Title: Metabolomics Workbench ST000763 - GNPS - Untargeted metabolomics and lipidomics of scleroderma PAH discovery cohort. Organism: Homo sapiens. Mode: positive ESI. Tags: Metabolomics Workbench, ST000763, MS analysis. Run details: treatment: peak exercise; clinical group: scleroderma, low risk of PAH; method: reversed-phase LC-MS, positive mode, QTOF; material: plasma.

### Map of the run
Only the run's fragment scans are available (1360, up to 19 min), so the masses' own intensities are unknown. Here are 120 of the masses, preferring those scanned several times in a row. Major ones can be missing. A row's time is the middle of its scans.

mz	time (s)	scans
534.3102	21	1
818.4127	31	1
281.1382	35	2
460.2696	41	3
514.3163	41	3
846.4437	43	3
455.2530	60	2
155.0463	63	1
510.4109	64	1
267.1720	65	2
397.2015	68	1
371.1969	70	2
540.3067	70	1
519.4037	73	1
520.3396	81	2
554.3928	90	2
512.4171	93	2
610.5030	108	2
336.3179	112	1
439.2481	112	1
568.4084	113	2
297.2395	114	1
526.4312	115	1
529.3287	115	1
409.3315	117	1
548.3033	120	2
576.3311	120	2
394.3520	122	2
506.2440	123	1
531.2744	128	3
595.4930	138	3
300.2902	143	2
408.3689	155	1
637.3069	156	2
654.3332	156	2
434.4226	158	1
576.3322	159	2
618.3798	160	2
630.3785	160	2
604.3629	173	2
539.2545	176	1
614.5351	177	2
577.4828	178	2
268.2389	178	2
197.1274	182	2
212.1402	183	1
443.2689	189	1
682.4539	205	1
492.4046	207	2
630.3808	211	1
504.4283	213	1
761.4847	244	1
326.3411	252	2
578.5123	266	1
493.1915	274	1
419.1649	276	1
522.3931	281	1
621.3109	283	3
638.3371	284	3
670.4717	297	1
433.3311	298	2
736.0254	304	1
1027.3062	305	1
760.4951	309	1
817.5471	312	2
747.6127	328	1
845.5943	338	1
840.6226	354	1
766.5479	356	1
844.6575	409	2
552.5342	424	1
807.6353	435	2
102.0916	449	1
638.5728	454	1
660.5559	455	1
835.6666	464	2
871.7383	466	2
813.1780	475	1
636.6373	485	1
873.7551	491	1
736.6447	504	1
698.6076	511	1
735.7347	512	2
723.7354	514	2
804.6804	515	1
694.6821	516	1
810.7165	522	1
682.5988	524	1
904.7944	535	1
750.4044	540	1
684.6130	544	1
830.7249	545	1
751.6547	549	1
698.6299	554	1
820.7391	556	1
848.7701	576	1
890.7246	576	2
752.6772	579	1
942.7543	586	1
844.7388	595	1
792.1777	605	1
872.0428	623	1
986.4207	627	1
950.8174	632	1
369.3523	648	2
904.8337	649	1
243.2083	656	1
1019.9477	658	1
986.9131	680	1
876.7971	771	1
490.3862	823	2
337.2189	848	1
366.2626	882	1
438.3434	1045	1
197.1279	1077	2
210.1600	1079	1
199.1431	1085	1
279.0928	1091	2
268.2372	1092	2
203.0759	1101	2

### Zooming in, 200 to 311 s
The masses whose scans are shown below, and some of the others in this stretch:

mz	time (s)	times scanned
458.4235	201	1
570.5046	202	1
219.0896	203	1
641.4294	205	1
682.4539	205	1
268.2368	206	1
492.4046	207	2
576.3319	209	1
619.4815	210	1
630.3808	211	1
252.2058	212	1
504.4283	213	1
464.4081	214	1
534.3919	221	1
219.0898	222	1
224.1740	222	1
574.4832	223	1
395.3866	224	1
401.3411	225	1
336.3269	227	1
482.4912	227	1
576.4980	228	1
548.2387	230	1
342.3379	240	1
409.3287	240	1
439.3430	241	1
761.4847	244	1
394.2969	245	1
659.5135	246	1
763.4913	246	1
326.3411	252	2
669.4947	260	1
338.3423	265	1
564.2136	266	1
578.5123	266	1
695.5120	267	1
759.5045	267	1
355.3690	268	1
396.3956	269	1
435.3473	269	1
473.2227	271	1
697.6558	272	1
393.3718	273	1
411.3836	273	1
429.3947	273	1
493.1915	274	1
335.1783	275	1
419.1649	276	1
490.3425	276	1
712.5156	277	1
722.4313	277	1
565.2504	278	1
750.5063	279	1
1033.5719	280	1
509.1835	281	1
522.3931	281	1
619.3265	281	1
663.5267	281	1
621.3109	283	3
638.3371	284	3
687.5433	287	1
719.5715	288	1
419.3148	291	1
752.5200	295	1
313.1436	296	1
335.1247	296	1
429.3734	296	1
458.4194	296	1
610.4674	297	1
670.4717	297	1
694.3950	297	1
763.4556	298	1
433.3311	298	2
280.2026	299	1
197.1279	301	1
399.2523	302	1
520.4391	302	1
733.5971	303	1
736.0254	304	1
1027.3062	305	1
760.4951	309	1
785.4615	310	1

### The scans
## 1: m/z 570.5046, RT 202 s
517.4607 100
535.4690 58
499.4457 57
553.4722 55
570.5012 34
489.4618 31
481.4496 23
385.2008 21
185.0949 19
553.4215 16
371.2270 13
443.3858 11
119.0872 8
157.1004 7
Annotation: Precursor loses H2O + NH3 to 535.4690. Low-mass fragments fit 157.1004 C12H13+. No confident formula. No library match.

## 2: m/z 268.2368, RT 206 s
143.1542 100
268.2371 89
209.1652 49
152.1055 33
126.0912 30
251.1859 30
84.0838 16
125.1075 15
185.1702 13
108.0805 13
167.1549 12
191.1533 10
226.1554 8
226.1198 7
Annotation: Low-mass fragments fit 143.1542 C8H19N2+, 125.1075 C7H13N2+, 108.0805 C7H10N+. No confident formula. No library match.

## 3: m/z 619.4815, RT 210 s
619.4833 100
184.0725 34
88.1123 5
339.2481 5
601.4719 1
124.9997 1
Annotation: [M+H]+ of SM 28:1;O2, C33H67N2O6P (rule-based lipid annotation).
Peak assignments: 619.4833: C33H68N2O6P+ (precursor); 601.4719: C33H66N2O5P+; 184.0725: C5H15NO4P+; 88.1123: C5H14N+

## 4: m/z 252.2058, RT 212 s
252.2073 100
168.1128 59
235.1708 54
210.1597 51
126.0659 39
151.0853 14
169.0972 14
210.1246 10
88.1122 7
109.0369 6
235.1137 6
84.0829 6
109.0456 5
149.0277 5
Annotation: Precursor loses C3H6 to 210.1597. Low-mass fragments fit 168.1128 C8H14N3O+, 126.0659 C5H8N3O+, 88.1122 C5H14N+. No confident formula. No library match.

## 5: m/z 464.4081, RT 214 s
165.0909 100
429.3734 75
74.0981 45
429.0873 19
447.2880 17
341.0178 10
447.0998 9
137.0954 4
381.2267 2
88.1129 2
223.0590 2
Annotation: Ion C29H54NO3+, likely [M+NH4]+ of C29H50O3; structure open. Estimated probability 0.73.
Candidates for C29H50O3 [M+NH4]+, with the chance of each: Cc1c(C)c2c(c(C)c1O)CCC(C)(CCCC(C)CCCC(C)CCCC(C)(C)O)O2, p=0.25; 13-hydroxy-alpha-tocopherol, Cc1c(C)c2c(c(C)c1O)CCC(C)(CCCC(C)CCCC(C)CCCC(C)CO)O2, p=0.09; Tocopherylquinone, CC1=C(C)C(=O)C(CCC(C)(O)CCCC(C)CCCC(C)CCCC(C)C)=C(C)C1=O, p=0.08; Cc1c(C)c2c(c(C)c1O)CCC(C)(CCCC(C)CCCC(C)CCC(O)C(C)C)O2, p=0.05; Cc1c(C)c(O)c(C=CC(C)CCCC(C)CCCC(C)CCCC(C)(C)O)c(C)c1O, p=0.04; not listed, p=0.49
Peak assignments: 429.3734: C29H49O2+; 165.0909: C10H13O2+

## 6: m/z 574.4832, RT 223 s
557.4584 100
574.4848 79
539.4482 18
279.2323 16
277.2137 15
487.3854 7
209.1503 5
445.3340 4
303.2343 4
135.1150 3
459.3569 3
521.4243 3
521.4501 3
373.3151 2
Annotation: Composition C36H64NO4+; not identified further. Estimated probability 0.99.
Peak assignments: 574.4848: C36H64NO4+ (precursor); 557.4584: C36H61O4+; 539.4482: C36H59O3+; 445.3340: C28H45O4+; 279.2323: C18H31O2+

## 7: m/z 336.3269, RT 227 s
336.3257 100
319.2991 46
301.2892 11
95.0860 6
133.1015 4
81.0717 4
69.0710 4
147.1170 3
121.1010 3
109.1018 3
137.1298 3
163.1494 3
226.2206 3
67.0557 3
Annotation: Composition C22H42NO+; not identified further. Estimated probability 0.98.
Peak assignments: 336.3257: C22H42NO+ (precursor); 319.2991: C22H39O+; 301.2892: C22H37+; 147.1170: C11H15+; 133.1015: C10H13+; 121.1010: C9H13+; 109.1018: C8H13+; 95.0860: C7H11+

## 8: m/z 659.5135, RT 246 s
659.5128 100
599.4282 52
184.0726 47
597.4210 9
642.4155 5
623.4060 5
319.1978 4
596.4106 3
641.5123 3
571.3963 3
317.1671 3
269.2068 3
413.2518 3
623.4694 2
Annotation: SM 31:2;O2, C36H71N2O6P, [M+H]+; sphingomyelin by its class-specific fragments.
Peak assignments: 659.5128: C36H72N2O6P+ (precursor); 599.4282: C33H62NO6P+•; 184.0726: C5H15NO4P+

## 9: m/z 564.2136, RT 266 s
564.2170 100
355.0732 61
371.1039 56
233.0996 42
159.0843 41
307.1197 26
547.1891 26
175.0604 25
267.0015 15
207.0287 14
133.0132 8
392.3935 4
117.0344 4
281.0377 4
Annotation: Precursor loses NH3 to 547.1891. Candidate ion formulas, none certain: C28H35N3NaO6S+ 0.36. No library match.

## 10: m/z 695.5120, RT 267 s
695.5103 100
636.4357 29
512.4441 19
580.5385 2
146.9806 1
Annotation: Ion C37H73N2NaO6P+, likely [M+Na]+ of C37H73N2O6P; structure open. Estimated probability 0.99. Class: Sphingolipids.
Peak assignments: 695.5103: C37H73N2NaO6P+ (precursor); 636.4357: C34H64NNaO6P+

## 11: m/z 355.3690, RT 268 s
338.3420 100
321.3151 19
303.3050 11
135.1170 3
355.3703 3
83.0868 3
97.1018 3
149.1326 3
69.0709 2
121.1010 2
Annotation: Best ion formula, uncertain: C22H47N2O+. Estimated probability 0.81.
Peak assignments: 355.3703: C22H47N2O+ (precursor); 338.3420: C22H44NO+

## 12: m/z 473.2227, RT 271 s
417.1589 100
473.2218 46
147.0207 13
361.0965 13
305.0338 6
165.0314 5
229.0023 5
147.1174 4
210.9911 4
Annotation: Precursor loses C4H8 to 417.1589. Candidate ion formulas, none certain: C23H39O6P2+ 0.16. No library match.

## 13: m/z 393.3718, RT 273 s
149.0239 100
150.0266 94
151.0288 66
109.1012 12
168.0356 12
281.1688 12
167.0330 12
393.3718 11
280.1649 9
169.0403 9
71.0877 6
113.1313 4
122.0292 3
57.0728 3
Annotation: Best ion formula, uncertain: C26H49O2+. This ion alone may not settle the call. Much of the strong signal is not assigned to this ion.

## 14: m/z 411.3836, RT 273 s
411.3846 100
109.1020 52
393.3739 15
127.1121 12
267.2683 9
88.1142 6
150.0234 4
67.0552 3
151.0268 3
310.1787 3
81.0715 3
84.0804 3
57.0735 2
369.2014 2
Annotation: Composition C26H51O3+; not identified further. Estimated probability 1.00. Class: Fatty Acyls.
Peak assignments: 411.3846: C26H51O3+ (precursor); 393.3739: C26H49O2+; 267.2683: C18H35O+; 127.1121: C8H15O+; 109.1020: C8H13+; 67.0552: C5H7+

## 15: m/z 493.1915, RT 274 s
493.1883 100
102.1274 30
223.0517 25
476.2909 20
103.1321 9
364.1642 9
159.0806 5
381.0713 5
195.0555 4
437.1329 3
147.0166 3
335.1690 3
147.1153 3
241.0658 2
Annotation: Best ion formula, uncertain: C25H35O6P2+. A better scan would help confirm this.

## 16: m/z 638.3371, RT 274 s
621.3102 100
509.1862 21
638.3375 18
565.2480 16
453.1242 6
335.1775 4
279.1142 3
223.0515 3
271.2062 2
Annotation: Best ion formula, uncertain: C33H54NO7P2+. Estimated probability 0.59.
Candidates for C33H50O7P2 [M+NH4]+, with the chance of each: CC(C)(C)c1ccc(OP2OCC3(CO2)COP(=O)(Oc2ccc(C(C)(C)C)cc2C(C)(C)C)OC3)c(C(C)(C)C)c1, p=0.39; not listed, p=0.61
Peak assignments: 638.3375: C33H54NO7P2+ (precursor); 621.3102: C33H51O7P2+; 565.2480: C29H43O7P2+; 509.1862: C25H35O7P2+; 453.1242: C21H27O7P2+; 335.1775: C19H28O3P+

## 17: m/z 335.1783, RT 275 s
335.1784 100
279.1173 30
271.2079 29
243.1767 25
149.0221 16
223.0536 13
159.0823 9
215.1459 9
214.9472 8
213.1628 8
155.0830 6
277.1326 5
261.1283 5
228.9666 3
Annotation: Best ion formula, uncertain: C19H28O3P+. Possibly formed in the source.

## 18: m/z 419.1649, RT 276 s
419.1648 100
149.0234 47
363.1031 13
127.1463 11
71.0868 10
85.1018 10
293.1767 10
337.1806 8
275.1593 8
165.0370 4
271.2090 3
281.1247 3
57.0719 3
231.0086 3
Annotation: Precursor loses C4H8 to 363.1031. Low-mass fragments fit 85.1018 C6H13+. No confident formula. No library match.

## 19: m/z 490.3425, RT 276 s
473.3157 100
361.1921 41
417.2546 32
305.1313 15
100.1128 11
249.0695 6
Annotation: Best ion formula, uncertain: C29H49NO3P+.

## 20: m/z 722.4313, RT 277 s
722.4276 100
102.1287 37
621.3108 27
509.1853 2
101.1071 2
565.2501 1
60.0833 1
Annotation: Low-mass fragments fit 102.1287 C6H16N+, 101.1071 C5H13N2+. No confident formula. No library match.

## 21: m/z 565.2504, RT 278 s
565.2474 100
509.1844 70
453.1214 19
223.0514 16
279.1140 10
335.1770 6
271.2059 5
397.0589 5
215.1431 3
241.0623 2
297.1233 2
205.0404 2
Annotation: Best ion formula, uncertain: C29H43O7P2+. Estimated probability 0.58.
Peak assignments: 565.2474: C29H43O7P2+ (precursor); 509.1844: C25H35O7P2+; 453.1214: C21H27O7P2+; 397.0589: C17H19O7P2+; 271.2059: C19H27O+; 223.0514: C11H12O3P+; 215.1431: C15H19O+

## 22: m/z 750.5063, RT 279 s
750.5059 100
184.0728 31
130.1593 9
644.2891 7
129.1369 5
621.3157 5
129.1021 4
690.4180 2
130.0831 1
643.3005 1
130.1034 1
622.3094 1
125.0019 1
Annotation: phosphatidylcholine; PC 34:6; C42H72NO8P; [M+H]+. Sum composition; the individual chains are not resolved.
Peak assignments: 750.5059: C42H73NO8P+ (precursor); 184.0728: C5H15NO4P+; 130.1593: C8H20N+

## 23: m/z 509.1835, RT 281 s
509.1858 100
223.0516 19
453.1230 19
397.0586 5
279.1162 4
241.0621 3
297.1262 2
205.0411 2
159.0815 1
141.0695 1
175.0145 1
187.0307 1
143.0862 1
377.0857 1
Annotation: Likely metal adduct ion. Estimated probability 0.66.

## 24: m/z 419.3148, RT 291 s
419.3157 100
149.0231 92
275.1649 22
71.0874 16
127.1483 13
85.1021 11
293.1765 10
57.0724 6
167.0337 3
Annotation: Likely Diisononyl phthalate, CC(C)CCCCCCOC(=O)c1ccccc1C(=O)OCCCCCCC(C)C or a close isomer (C26H42O4, [M+H]+). Estimated probability 0.76. Class: Benzene and substituted derivatives.
Peak assignments: 419.3157: C26H43O4+ (precursor); 293.1765: C17H25O4+; 275.1649: C17H23O3+; 149.0231: C8H5O3+; 127.1483: C9H19+; 85.1021: C6H13+

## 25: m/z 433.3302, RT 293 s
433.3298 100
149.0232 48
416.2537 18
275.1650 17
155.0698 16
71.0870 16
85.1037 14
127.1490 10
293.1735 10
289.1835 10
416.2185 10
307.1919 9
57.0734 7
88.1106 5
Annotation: Composition C27H45O4+; not identified further. A better scan would help confirm this. Estimated probability 0.92.
Peak assignments: 433.3298: C27H45O4+ (precursor); 307.1919: C18H27O4+; 293.1735: C17H25O4+; 275.1650: C17H23O3+; 155.0698: C8H11O3+; 149.0232: C8H5O3+; 127.1490: C9H19+

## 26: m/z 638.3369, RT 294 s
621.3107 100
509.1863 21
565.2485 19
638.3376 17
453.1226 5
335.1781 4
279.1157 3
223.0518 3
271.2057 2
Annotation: Best ion formula, uncertain: C33H54NO7P2+. Estimated probability 0.59.
Candidates for C33H50O7P2 [M+NH4]+, with the chance of each: CC(C)(C)c1ccc(OP2OCC3(CO2)COP(=O)(Oc2ccc(C(C)(C)C)cc2C(C)(C)C)OC3)c(C(C)(C)C)c1, p=0.39; not listed, p=0.61
Peak assignments: 638.3376: C33H54NO7P2+ (precursor); 621.3107: C33H51O7P2+; 565.2485: C29H43O7P2+; 509.1863: C25H35O7P2+; 453.1226: C21H27O7P2+

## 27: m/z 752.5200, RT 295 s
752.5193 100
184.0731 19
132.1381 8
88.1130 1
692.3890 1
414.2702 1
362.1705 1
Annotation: PC 34:5, C42H74NO8P, [M+H]+; phosphatidylcholine by its class-specific fragments. Sum composition; the individual chains are not resolved.
Peak assignments: 752.5193: C42H75NO8P+ (precursor); 184.0731: C5H15NO4P+; 132.1381: C7H18NO+; 88.1130: C5H14N+

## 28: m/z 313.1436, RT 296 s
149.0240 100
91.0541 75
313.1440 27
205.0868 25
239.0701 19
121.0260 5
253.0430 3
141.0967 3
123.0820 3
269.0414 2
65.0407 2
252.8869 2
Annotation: Likely Benzyl butyl phthalate, CCCCOC(=O)c1ccccc1C(=O)OCc1ccccc1 or a close isomer (C19H20O4, [M+H]+). Estimated probability 0.81. Class: Benzene and substituted derivatives.
Candidates for C19H20O4 [M+H]+, with the chance of each: Benzyl butyl phthalate, CCCCOC(=O)c1ccccc1C(=O)OCc1ccccc1, p=0.45; not listed, p=0.55
Peak assignments: 313.1440: C19H21O4+ (precursor); 239.0701: C15H11O3+; 205.0868: C12H13O3+; 149.0240: C8H5O3+; 91.0541: C7H7+

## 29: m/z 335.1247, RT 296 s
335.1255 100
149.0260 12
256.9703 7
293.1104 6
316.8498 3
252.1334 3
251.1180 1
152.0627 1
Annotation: Composition C19H20NaO4+; not identified further. This ion alone may not settle the call.

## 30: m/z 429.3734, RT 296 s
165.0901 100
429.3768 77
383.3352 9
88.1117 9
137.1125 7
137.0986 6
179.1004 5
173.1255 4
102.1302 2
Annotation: Composition C29H49O2+; not identified further. A better scan would help confirm this.

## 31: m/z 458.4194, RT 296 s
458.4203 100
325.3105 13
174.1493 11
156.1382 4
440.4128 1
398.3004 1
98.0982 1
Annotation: Ion C27H56NO4+, likely [M+H]+ of C27H55NO4; structure open. Estimated probability 0.94. Class: Fatty Acyls.
Candidates for C27H55NO4 [M+H]+, with the chance of each: CCCCCCCCCCCCCCCCCC(=O)OC(C)CN(CC(C)O)CC(C)O (in silico), p=0.10; not listed, p=0.90
Peak assignments: 458.4203: C27H56NO4+ (precursor); 440.4128: C27H54NO3+; 325.3105: C21H41O2+; 174.1493: C9H20NO2+; 156.1382: C9H18NO+

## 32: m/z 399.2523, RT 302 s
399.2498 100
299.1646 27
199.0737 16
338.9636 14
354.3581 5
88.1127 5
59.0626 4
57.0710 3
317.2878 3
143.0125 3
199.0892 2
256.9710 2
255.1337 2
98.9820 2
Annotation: Composition C18H40O7P+; not identified further.

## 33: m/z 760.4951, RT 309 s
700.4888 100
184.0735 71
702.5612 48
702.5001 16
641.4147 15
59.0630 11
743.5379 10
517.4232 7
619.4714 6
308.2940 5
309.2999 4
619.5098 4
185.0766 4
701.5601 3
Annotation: The ion is best explained as C43H71NO8P+.
Peak assignments: 702.5001: C42H71O6P+•; 619.5098: C42H67O3+; 517.4232: C33H57O4+; 308.2940: C20H38NO+; 184.0735: C5H15NO4P+

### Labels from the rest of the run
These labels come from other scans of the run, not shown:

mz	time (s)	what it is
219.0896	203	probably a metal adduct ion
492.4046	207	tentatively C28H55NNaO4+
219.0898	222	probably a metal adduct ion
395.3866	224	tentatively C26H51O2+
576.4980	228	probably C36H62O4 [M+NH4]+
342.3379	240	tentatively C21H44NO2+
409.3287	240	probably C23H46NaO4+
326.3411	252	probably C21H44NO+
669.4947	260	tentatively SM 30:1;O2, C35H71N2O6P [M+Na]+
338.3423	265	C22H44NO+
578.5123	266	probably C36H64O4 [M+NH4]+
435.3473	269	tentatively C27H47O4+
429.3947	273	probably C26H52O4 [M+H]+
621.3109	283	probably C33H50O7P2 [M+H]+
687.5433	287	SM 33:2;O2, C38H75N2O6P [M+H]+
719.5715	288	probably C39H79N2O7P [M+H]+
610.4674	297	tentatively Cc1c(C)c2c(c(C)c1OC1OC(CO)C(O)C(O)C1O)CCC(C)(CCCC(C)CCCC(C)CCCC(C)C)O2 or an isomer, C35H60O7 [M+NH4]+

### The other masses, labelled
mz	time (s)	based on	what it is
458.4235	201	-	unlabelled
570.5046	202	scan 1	unlabelled
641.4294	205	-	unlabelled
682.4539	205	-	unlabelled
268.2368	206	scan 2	unlabelled
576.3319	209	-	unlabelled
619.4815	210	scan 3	SM 28:1;O2, C33H67N2O6P [M+H]+
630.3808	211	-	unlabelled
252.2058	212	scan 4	unlabelled
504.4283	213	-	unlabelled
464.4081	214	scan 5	probably C29H50O3 [M+NH4]+
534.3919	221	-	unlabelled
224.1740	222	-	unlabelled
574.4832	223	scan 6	C36H64NO4+
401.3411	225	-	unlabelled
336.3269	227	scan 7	C22H42NO+
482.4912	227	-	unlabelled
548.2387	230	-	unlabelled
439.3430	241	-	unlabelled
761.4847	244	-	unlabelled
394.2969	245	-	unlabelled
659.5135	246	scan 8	SM 31:2;O2, C36H71N2O6P [M+H]+
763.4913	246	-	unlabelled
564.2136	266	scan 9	unlabelled
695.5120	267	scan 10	probably C37H73N2O6P [M+Na]+
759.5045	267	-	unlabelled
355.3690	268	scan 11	tentatively C22H47N2O+
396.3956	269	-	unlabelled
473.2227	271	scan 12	unlabelled
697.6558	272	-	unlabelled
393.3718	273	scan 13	tentatively C26H49O2+ (the spectrum may be mixed)
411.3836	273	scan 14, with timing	probably [M+H-H2O]+ of the molecule that gives 429.3947 (C26H52O4)
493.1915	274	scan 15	tentatively C25H35O6P2+
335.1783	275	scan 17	tentatively C19H28O3P+
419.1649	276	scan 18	unlabelled
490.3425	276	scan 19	tentatively C29H49NO3P+
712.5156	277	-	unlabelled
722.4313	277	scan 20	unlabelled
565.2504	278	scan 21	tentatively C29H43O7P2+
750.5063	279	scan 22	PC 34:6, C42H72NO8P [M+H]+
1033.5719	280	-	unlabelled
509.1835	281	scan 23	probably a metal adduct ion
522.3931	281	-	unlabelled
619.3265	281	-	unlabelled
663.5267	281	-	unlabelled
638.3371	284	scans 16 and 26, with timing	probably [M+NH4]+ of the molecule that gives 621.3109 (C33H50O7P2)
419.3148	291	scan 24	likely Diisononyl phthalate or an isomer, C26H42O4 [M+H]+, usually a lab contaminant
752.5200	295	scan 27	PC 34:5, C42H74NO8P [M+H]+
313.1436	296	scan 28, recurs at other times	likely Benzyl butyl phthalate or an isomer, C19H20O4 [M+H]+, usually a lab contaminant (perhaps background, or a peak's tail)
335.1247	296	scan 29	probably C19H20NaO4+
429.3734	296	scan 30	probably C29H49O2+
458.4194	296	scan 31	probably C27H55NO4 [M+H]+
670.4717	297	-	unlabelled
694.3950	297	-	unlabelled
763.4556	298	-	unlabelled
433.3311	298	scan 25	probably C27H45O4+
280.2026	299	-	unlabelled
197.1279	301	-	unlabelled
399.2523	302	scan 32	probably C18H40O7P+
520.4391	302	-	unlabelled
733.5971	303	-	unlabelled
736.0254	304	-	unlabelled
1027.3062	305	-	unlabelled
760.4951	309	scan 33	C43H71NO8P+
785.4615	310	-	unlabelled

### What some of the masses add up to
- At 273 s, 2 masses probably come from one molecule, C26H52O4: 429.3947 [M+H]+ and 411.3836 [M+H-H2O]+.
- At 283 s, 2 masses probably come from one molecule, C33H50O7P2: 621.3109 [M+H]+ and 638.3371 [M+NH4]+.